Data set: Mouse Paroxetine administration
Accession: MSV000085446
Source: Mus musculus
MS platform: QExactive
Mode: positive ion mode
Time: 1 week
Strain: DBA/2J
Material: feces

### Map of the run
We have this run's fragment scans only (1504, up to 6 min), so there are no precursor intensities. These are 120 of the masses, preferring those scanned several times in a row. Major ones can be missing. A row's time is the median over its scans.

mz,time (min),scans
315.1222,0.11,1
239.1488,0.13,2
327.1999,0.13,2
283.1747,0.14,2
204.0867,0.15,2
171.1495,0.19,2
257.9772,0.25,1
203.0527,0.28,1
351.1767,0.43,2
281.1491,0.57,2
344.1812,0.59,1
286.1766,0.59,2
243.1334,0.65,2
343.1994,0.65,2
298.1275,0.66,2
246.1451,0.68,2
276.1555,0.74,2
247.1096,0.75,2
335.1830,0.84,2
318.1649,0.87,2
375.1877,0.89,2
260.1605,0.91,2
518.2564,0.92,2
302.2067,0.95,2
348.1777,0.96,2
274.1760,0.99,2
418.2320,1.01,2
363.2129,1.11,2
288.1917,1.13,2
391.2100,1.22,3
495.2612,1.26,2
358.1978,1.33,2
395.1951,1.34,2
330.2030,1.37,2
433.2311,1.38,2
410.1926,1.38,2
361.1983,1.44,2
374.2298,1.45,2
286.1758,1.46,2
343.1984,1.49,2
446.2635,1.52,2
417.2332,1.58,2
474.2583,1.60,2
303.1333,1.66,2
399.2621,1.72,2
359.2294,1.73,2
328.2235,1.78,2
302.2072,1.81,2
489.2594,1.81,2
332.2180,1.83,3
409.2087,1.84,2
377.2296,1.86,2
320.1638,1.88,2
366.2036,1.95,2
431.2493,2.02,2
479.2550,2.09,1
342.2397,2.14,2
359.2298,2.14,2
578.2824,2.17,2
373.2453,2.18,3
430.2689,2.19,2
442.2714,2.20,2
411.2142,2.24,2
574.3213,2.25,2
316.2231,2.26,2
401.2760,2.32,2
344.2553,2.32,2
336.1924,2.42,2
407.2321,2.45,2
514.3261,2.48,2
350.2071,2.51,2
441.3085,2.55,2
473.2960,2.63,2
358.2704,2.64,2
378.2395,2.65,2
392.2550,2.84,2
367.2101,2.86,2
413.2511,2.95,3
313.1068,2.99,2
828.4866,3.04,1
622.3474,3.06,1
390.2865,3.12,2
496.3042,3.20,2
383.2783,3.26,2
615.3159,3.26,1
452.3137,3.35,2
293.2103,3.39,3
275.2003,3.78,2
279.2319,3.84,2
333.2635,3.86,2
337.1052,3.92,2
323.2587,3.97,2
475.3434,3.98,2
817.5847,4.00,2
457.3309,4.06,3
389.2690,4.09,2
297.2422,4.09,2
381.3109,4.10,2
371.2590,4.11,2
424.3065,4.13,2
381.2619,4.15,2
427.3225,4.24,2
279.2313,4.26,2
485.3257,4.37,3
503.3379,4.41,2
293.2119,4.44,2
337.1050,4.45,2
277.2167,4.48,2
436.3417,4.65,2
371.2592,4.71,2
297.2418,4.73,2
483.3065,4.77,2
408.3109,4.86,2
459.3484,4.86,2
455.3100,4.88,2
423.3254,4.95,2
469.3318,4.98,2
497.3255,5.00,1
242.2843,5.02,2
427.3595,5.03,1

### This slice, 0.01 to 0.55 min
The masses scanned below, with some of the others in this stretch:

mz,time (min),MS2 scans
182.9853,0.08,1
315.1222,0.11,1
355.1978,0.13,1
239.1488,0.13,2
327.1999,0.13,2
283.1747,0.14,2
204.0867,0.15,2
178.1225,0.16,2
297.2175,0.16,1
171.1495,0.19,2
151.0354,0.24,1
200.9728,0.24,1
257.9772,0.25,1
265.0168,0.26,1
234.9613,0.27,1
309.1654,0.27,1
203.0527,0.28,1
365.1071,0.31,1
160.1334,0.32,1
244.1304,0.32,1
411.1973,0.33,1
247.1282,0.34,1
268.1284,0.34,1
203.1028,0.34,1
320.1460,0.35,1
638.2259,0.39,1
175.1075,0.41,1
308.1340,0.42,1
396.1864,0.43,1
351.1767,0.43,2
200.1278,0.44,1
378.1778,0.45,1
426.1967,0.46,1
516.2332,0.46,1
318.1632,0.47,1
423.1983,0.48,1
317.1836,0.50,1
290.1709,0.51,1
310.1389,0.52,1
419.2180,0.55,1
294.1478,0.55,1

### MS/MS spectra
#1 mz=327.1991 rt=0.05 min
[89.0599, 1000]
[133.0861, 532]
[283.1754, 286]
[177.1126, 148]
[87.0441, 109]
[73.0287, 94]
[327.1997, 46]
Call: [M+H]+ of C14H30O8: heptaethylene glycol, OCCOCCOCCOCCOCCOCCOCCO. Class: Organooxygen compounds.
Assigned peaks:
- 327.1997 = C14H31O8+ (precursor)
- 283.1754 = C12H27O7+ loss of C2H4O
- 177.1126 = C8H17O4+
- 133.0861 = C6H13O3+
- 89.0599 = C4H9O2+
- 87.0441 = C4H7O2+
- 73.0287 = C3H5O2+
Possible structures for C14H30O8 [M+H]+ (probability):
- heptaethylene glycol, OCCOCCOCCOCCOCCOCCOCCO: 0.99
- none of these: 0.01

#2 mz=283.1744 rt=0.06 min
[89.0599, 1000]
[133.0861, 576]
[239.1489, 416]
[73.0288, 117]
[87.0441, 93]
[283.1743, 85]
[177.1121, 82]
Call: Level 2: Hexaethylene glycol | C12H26O7 | [M+H]+ | OCCOCCOCCOCCOCCOCCO.
Assigned peaks:
- 283.1743 = C12H27O7+ (precursor)
- 239.1489 = C10H23O6+ loss of C2H4O
- 177.1121 = C8H17O4+
- 133.0861 = C6H13O3+
- 89.0599 = C4H9O2+
- 87.0441 = C4H7O2+

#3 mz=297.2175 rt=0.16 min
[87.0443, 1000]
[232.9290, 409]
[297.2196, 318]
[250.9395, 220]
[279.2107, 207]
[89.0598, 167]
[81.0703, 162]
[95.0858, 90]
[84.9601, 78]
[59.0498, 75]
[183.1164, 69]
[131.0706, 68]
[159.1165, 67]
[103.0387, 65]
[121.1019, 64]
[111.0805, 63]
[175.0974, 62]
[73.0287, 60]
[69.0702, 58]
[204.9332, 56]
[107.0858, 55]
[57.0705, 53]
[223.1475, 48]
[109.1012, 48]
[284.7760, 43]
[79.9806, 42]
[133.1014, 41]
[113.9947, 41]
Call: By mass alone: 159.1165 C12H15+, 121.1019 C9H13+, 107.0858 C8H11+, 103.0387 C4H7O3+, 95.0858 C7H11+, 89.0598 C4H9O2+, 87.0443 C4H7O2+, 81.0703 C6H9+, 73.0287 C3H5O2+, 69.0702 C5H9+, 59.0498 C3H7O+, 57.0705 C4H9+. No formula scored well. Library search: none.

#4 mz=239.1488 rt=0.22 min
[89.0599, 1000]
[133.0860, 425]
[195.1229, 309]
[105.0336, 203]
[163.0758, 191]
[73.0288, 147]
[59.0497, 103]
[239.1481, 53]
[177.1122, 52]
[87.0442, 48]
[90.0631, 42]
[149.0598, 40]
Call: Composition C10H23O6+; not identified further. Class: Organooxygen compounds. Possibly formed in the source.
Assigned peaks:
- 239.1481 = C10H23O6+ (precursor)
- 195.1229 = C8H19O5+ loss of C2H4O
- 177.1122 = C8H17O4+ loss of C2H6O2
- 133.0860 = C6H13O3+
- 105.0336 = C7H5O+
- 89.0599 = C4H9O2+
- 87.0442 = C4H7O2+
- 73.0288 = C3H5O2+
- 59.0497 = C3H7O+

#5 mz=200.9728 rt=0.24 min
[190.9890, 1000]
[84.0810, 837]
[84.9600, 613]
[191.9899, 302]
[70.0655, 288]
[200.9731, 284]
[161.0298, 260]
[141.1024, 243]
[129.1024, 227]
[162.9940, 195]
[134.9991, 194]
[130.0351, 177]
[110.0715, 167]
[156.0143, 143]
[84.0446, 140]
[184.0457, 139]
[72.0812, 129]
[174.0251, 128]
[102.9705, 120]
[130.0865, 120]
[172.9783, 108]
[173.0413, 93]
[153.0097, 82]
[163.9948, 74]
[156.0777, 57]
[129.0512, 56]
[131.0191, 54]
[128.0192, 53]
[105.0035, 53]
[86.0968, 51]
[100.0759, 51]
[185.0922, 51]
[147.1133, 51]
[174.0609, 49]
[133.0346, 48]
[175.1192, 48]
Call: Neutral losses: CO to 172.9783. No formula scored well. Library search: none.

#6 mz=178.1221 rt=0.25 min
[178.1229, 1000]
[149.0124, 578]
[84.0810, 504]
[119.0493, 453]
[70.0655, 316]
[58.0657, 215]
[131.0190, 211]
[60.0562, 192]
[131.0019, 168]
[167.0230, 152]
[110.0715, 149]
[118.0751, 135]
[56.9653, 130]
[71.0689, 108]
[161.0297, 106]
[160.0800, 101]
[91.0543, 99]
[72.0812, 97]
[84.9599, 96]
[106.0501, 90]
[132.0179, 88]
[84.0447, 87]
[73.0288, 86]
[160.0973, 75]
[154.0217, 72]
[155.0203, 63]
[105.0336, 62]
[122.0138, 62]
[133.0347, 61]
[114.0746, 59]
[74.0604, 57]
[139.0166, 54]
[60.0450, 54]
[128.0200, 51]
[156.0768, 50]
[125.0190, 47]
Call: Best ion formula, uncertain: C11H16NO+.

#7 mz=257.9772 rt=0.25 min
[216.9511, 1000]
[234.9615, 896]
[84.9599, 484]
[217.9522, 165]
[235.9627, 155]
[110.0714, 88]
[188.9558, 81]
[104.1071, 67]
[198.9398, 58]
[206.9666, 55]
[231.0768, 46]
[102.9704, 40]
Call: Likely inorganic or metal-containing ion.

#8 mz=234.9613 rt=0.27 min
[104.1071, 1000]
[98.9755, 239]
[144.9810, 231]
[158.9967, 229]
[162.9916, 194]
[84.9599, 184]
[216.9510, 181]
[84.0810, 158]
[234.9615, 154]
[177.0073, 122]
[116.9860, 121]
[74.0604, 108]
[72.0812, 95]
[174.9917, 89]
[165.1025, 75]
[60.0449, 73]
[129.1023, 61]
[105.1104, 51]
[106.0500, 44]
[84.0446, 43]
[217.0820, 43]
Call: Neutral losses: H2O to 216.9510. No formula scored well. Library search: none.

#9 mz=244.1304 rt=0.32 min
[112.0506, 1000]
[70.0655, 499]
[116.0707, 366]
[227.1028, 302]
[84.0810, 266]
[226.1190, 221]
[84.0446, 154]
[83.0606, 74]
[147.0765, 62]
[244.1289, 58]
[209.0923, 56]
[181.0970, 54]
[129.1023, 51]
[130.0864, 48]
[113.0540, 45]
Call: Likely Pro-Gln, NC(=O)CCC(NC(=O)C1CCCN1)C(=O)O or a close isomer (C10H17N3O4, [M+H]+). Class: Carboxylic acids and derivatives.
Assigned peaks:
- 244.1289 = C10H18N3O4+ (precursor)
- 227.1028 = C10H15N2O4+ loss of NH3
- 226.1190 = C10H16N3O3+ loss of H2O
- 209.0923 = C10H13N2O3+ loss of H2O + NH3
- 181.0970 = C9H13N2O2+ loss of CH5NO2
- 147.0765 = C5H11N2O3+ loss of C5H7NO
- 130.0864 = C6H12NO2+
- 129.1023 = C6H13N2O+
- 116.0707 = C5H10NO2+
- 112.0506 = C4H6N3O+
- 84.0810 = C5H10N+
- 84.0446 = C4H6NO+
- 83.0606 = C4H7N2+
- 70.0655 = C4H8N+

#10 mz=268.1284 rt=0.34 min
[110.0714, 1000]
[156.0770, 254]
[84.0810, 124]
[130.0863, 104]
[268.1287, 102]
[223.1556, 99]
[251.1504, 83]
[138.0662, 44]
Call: Tentative formulas, best first: C12H18N3O4+ 0.51. If right, neutral C12H17N3O4, [M+H]+. If C12H18N3O4+: peaks explained: 156.0770 C6H10N3O2+, 138.0662 C6H8N3O+, 130.0863 C6H12NO2+, 110.0714 C5H8N3+, 84.0810 C5H10N+. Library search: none.

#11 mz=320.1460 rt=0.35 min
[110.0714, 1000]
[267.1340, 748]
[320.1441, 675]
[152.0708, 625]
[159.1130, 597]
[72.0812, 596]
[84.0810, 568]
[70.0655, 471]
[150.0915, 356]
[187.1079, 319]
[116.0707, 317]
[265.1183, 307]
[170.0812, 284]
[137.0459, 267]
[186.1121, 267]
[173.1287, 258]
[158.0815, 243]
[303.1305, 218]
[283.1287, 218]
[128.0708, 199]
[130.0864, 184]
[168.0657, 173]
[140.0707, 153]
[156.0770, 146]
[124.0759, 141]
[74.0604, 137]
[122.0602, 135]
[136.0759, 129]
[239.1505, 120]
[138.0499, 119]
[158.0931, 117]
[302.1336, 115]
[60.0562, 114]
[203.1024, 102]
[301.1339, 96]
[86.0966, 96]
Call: Best ion formula, uncertain: C12H22N3O7+. Another ion of the same compound would help confirm this.
Assigned peaks:
- 320.1441 = C12H22N3O7+ (precursor)
- 302.1336 = C12H20N3O6+ loss of H2O
- 203.1024 = C8H15N2O4+
- 187.1079 = C8H15N2O3+
- 186.1121 = C9H16NO3+
- 173.1287 = C8H17N2O2+
- 170.0812 = C8H12NO3+
- 168.0657 = C8H10NO3+
- 159.1130 = C7H15N2O2+
- 158.0931 = C6H12N3O2+
- 158.0815 = C7H12NO3+
- 156.0770 = C6H10N3O2+
- 152.0708 = C8H10NO2+
- 150.0915 = C9H12NO+
- 140.0707 = C7H10NO2+
- 136.0759 = C8H10NO+
- 130.0864 = C6H12NO2+
- 128.0708 = C6H10NO2+
- 124.0759 = C7H10NO+
- 122.0602 = C7H8NO+
- 116.0707 = C5H10NO2+
- 110.0714 = C5H8N3+
- 86.0966 = C5H12N+
- 84.0810 = C5H10N+
- 74.0604 = C3H8NO+
- 72.0812 = C4H10N+
- 70.0655 = C4H8N+

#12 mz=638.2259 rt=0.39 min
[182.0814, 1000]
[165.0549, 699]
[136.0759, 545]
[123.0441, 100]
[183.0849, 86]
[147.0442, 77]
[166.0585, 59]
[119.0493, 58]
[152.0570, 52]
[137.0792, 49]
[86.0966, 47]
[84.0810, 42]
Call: Best ion formula, uncertain: C26H40NO17+. Class: Carboxylic acids and derivatives.
Assigned peaks:
- 182.0814 = C9H12NO3+
- 165.0549 = C9H9O3+
- 147.0442 = C9H7O2+
- 136.0759 = C8H10NO+
- 123.0441 = C7H7O2+
- 119.0493 = C8H7O+
- 86.0966 = C5H12N+
- 84.0810 = C5H10N+

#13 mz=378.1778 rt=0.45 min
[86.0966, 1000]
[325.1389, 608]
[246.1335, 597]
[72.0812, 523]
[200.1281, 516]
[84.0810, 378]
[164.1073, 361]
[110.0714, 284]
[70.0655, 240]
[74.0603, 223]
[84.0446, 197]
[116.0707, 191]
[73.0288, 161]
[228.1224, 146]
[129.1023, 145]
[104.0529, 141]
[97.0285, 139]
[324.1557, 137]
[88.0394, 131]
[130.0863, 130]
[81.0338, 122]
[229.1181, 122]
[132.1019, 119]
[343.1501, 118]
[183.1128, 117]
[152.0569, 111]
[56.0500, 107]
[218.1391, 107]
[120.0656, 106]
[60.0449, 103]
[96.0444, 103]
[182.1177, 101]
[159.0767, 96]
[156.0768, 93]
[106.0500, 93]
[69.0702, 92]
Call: By mass alone: 159.0767 C6H11N2O3+, 156.0768 C6H10N3O2+, 116.0707 C5H10NO2+, 106.0500 C3H8NO3+, 88.0394 C3H6NO2+, 86.0966 C5H12N+, 84.0810 C5H10N+, 84.0446 C4H6NO+, 81.0338 C5H5O+, 74.0603 C3H8NO+, 73.0288 C3H5O2+, 72.0812 C4H10N+, 70.0655 C4H8N+, 69.0702 C5H9+, 60.0449 C2H6NO+, 56.0500 C3H6N+. Tentative formulas, best first: C17H24N5O5+ 0.21. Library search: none.

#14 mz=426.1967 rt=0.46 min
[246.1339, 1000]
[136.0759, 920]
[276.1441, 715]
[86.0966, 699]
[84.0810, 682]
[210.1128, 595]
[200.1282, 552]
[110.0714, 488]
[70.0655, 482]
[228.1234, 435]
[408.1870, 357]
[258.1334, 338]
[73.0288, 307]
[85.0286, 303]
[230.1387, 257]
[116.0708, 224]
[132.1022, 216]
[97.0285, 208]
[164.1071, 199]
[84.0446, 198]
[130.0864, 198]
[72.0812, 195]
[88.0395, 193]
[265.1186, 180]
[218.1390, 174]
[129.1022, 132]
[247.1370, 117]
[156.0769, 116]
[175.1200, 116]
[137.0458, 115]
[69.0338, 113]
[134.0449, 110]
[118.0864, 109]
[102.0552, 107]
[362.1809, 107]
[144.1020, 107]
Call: C17H32NO11+; most likely C17H31NO11 as [M+H]+. No structure assigned.
Assigned peaks:
- 408.1870 = C17H30NO10+ loss of H2O
- 362.1809 = C16H28NO8+ loss of CH2O2 + H2O
- 276.1441 = C12H22NO6+
- 258.1334 = C12H20NO5+
- 246.1339 = C11H20NO5+
- 230.1387 = C11H20NO4+
- 228.1234 = C11H18NO4+
- 218.1390 = C10H20NO4+
- 210.1128 = C11H16NO3+
- 200.1282 = C10H18NO3+
- 164.1071 = C10H14NO+
- 144.1020 = C7H14NO2+
- 136.0759 = C8H10NO+
- 134.0449 = C4H8NO4+
- 132.1022 = C6H14NO2+
- 130.0864 = C6H12NO2+
- 118.0864 = C5H12NO2+
- 116.0708 = C5H10NO2+
- 102.0552 = C4H8NO2+
- 97.0285 = C5H5O2+
- 88.0395 = C3H6NO2+
- 86.0966 = C5H12N+
- 85.0286 = C4H5O2+
- 84.0810 = C5H10N+
- 84.0446 = C4H6NO+
- 73.0288 = C3H5O2+
- 72.0812 = C4H10N+
- 70.0655 = C4H8N+
- 69.0338 = C4H5O+

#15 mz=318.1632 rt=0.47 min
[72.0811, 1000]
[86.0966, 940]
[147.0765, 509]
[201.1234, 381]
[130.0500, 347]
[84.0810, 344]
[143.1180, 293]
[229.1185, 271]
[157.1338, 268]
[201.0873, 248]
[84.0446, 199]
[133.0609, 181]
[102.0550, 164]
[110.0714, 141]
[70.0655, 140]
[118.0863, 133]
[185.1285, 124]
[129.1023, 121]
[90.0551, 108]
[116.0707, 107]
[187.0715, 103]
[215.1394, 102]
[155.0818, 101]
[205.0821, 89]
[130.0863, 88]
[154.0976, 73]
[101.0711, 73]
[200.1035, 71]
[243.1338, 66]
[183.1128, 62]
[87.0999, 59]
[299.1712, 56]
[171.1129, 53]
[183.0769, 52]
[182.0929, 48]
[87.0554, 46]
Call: By mass alone: 147.0765 C5H11N2O3+, 118.0863 C5H12NO2+, 116.0707 C5H10NO2+, 102.0550 C4H8NO2+, 101.0711 C4H9N2O+, 90.0551 C3H8NO2+, 86.0966 C5H12N+, 84.0810 C5H10N+, 84.0446 C4H6NO+, 72.0811 C4H10N+, 70.0655 C4H8N+. No formula scored well. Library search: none.

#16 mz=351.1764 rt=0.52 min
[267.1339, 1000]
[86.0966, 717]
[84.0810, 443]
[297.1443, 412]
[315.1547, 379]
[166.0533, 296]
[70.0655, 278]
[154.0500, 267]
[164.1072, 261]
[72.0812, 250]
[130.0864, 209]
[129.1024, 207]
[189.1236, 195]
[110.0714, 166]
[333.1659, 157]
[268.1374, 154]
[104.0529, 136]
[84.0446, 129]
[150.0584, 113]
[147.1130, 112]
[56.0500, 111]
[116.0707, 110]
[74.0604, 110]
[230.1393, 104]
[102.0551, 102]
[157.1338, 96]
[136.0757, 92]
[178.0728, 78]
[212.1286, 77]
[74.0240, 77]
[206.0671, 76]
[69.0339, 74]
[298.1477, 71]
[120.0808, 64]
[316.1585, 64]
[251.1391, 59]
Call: C14H27N2O8+; most likely C14H26N2O8 as [M+H]+. No structure assigned. Class: Carboxylic acids and derivatives.
Assigned peaks:
- 333.1659 = C14H25N2O7+ loss of H2O
- 315.1547 = C14H23N2O6+ loss of 2 H2O
- 297.1443 = C14H21N2O5+ loss of 3 H2O
- 267.1339 = C13H19N2O4+
- 251.1391 = C13H19N2O3+
- 230.1393 = C11H20NO4+
- 212.1286 = C11H18NO3+
- 206.0671 = C7H12NO6+
- 189.1236 = C8H17N2O3+
- 166.0533 = C11H6N2+•
- 164.1072 = C10H14NO+
- 157.1338 = C8H17N2O+
- 154.0500 = C7H8NO3+
- 147.1130 = C6H15N2O2+
- 136.0757 = C8H10NO+
- 130.0864 = C6H12NO2+
- 129.1024 = C6H13N2O+
- 116.0707 = C5H10NO2+
- 102.0551 = C4H8NO2+
- 86.0966 = C5H12N+
- 84.0810 = C5H10N+
- 84.0446 = C4H6NO+
- 74.0604 = C3H8NO+
- 74.0240 = C2H4NO2+
- 72.0812 = C4H10N+
- 70.0655 = C4H8N+
- 69.0339 = C4H5O+
- 56.0500 = C3H6N+
Possible structures for C14H26N2O8 [M+H]+ (probability):
- CC(C)CC(NCC(=O)C(O)C(O)C(O)CO)C(=O)NCC(=O)O (in silico): 0.10
- CC(C)CC(NC(C=O)C(O)C(O)C(O)CO)C(=O)NCC(=O)O (in silico): 0.03
- none of these: 0.87

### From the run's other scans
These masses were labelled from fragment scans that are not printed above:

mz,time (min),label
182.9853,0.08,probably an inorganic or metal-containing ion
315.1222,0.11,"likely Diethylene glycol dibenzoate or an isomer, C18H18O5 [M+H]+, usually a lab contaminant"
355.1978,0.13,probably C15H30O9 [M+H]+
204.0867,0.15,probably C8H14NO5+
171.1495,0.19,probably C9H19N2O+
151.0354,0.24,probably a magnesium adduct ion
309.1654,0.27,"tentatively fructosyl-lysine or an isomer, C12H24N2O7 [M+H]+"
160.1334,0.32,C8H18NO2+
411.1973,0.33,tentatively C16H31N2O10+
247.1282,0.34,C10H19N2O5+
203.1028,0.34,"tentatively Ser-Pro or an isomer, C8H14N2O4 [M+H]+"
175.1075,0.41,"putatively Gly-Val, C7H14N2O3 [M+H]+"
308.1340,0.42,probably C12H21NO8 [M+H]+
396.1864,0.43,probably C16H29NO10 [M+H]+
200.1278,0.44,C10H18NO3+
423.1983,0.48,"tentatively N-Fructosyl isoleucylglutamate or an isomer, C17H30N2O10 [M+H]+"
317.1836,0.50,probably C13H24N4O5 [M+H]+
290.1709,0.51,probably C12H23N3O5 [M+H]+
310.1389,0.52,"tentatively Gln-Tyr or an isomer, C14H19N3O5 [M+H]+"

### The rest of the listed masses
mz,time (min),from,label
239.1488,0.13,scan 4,C10H23O6+
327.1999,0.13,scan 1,"heptaethylene glycol, C14H30O8 [M+H]+, usually a lab contaminant"
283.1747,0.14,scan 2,"putatively Hexaethylene glycol, C12H26O7 [M+H]+, usually a lab contaminant"
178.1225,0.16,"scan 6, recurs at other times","tentatively C11H16NO+ (perhaps background, or a peak's tail)"
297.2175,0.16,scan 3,unknown
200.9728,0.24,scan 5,unknown
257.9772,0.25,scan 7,probably an inorganic or metal-containing ion
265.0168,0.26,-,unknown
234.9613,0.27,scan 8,unknown
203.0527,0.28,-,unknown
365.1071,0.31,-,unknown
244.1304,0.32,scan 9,"likely Pro-Gln or an isomer, C10H17N3O4 [M+H]+"
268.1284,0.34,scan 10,unknown
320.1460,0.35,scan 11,tentatively C12H22N3O7+
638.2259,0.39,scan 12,tentatively C26H40NO17+
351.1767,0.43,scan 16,probably C14H26N2O8 [M+H]+
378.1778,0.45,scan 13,unknown
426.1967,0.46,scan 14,probably C17H31NO11 [M+H]+
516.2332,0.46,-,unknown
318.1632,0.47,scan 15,unknown
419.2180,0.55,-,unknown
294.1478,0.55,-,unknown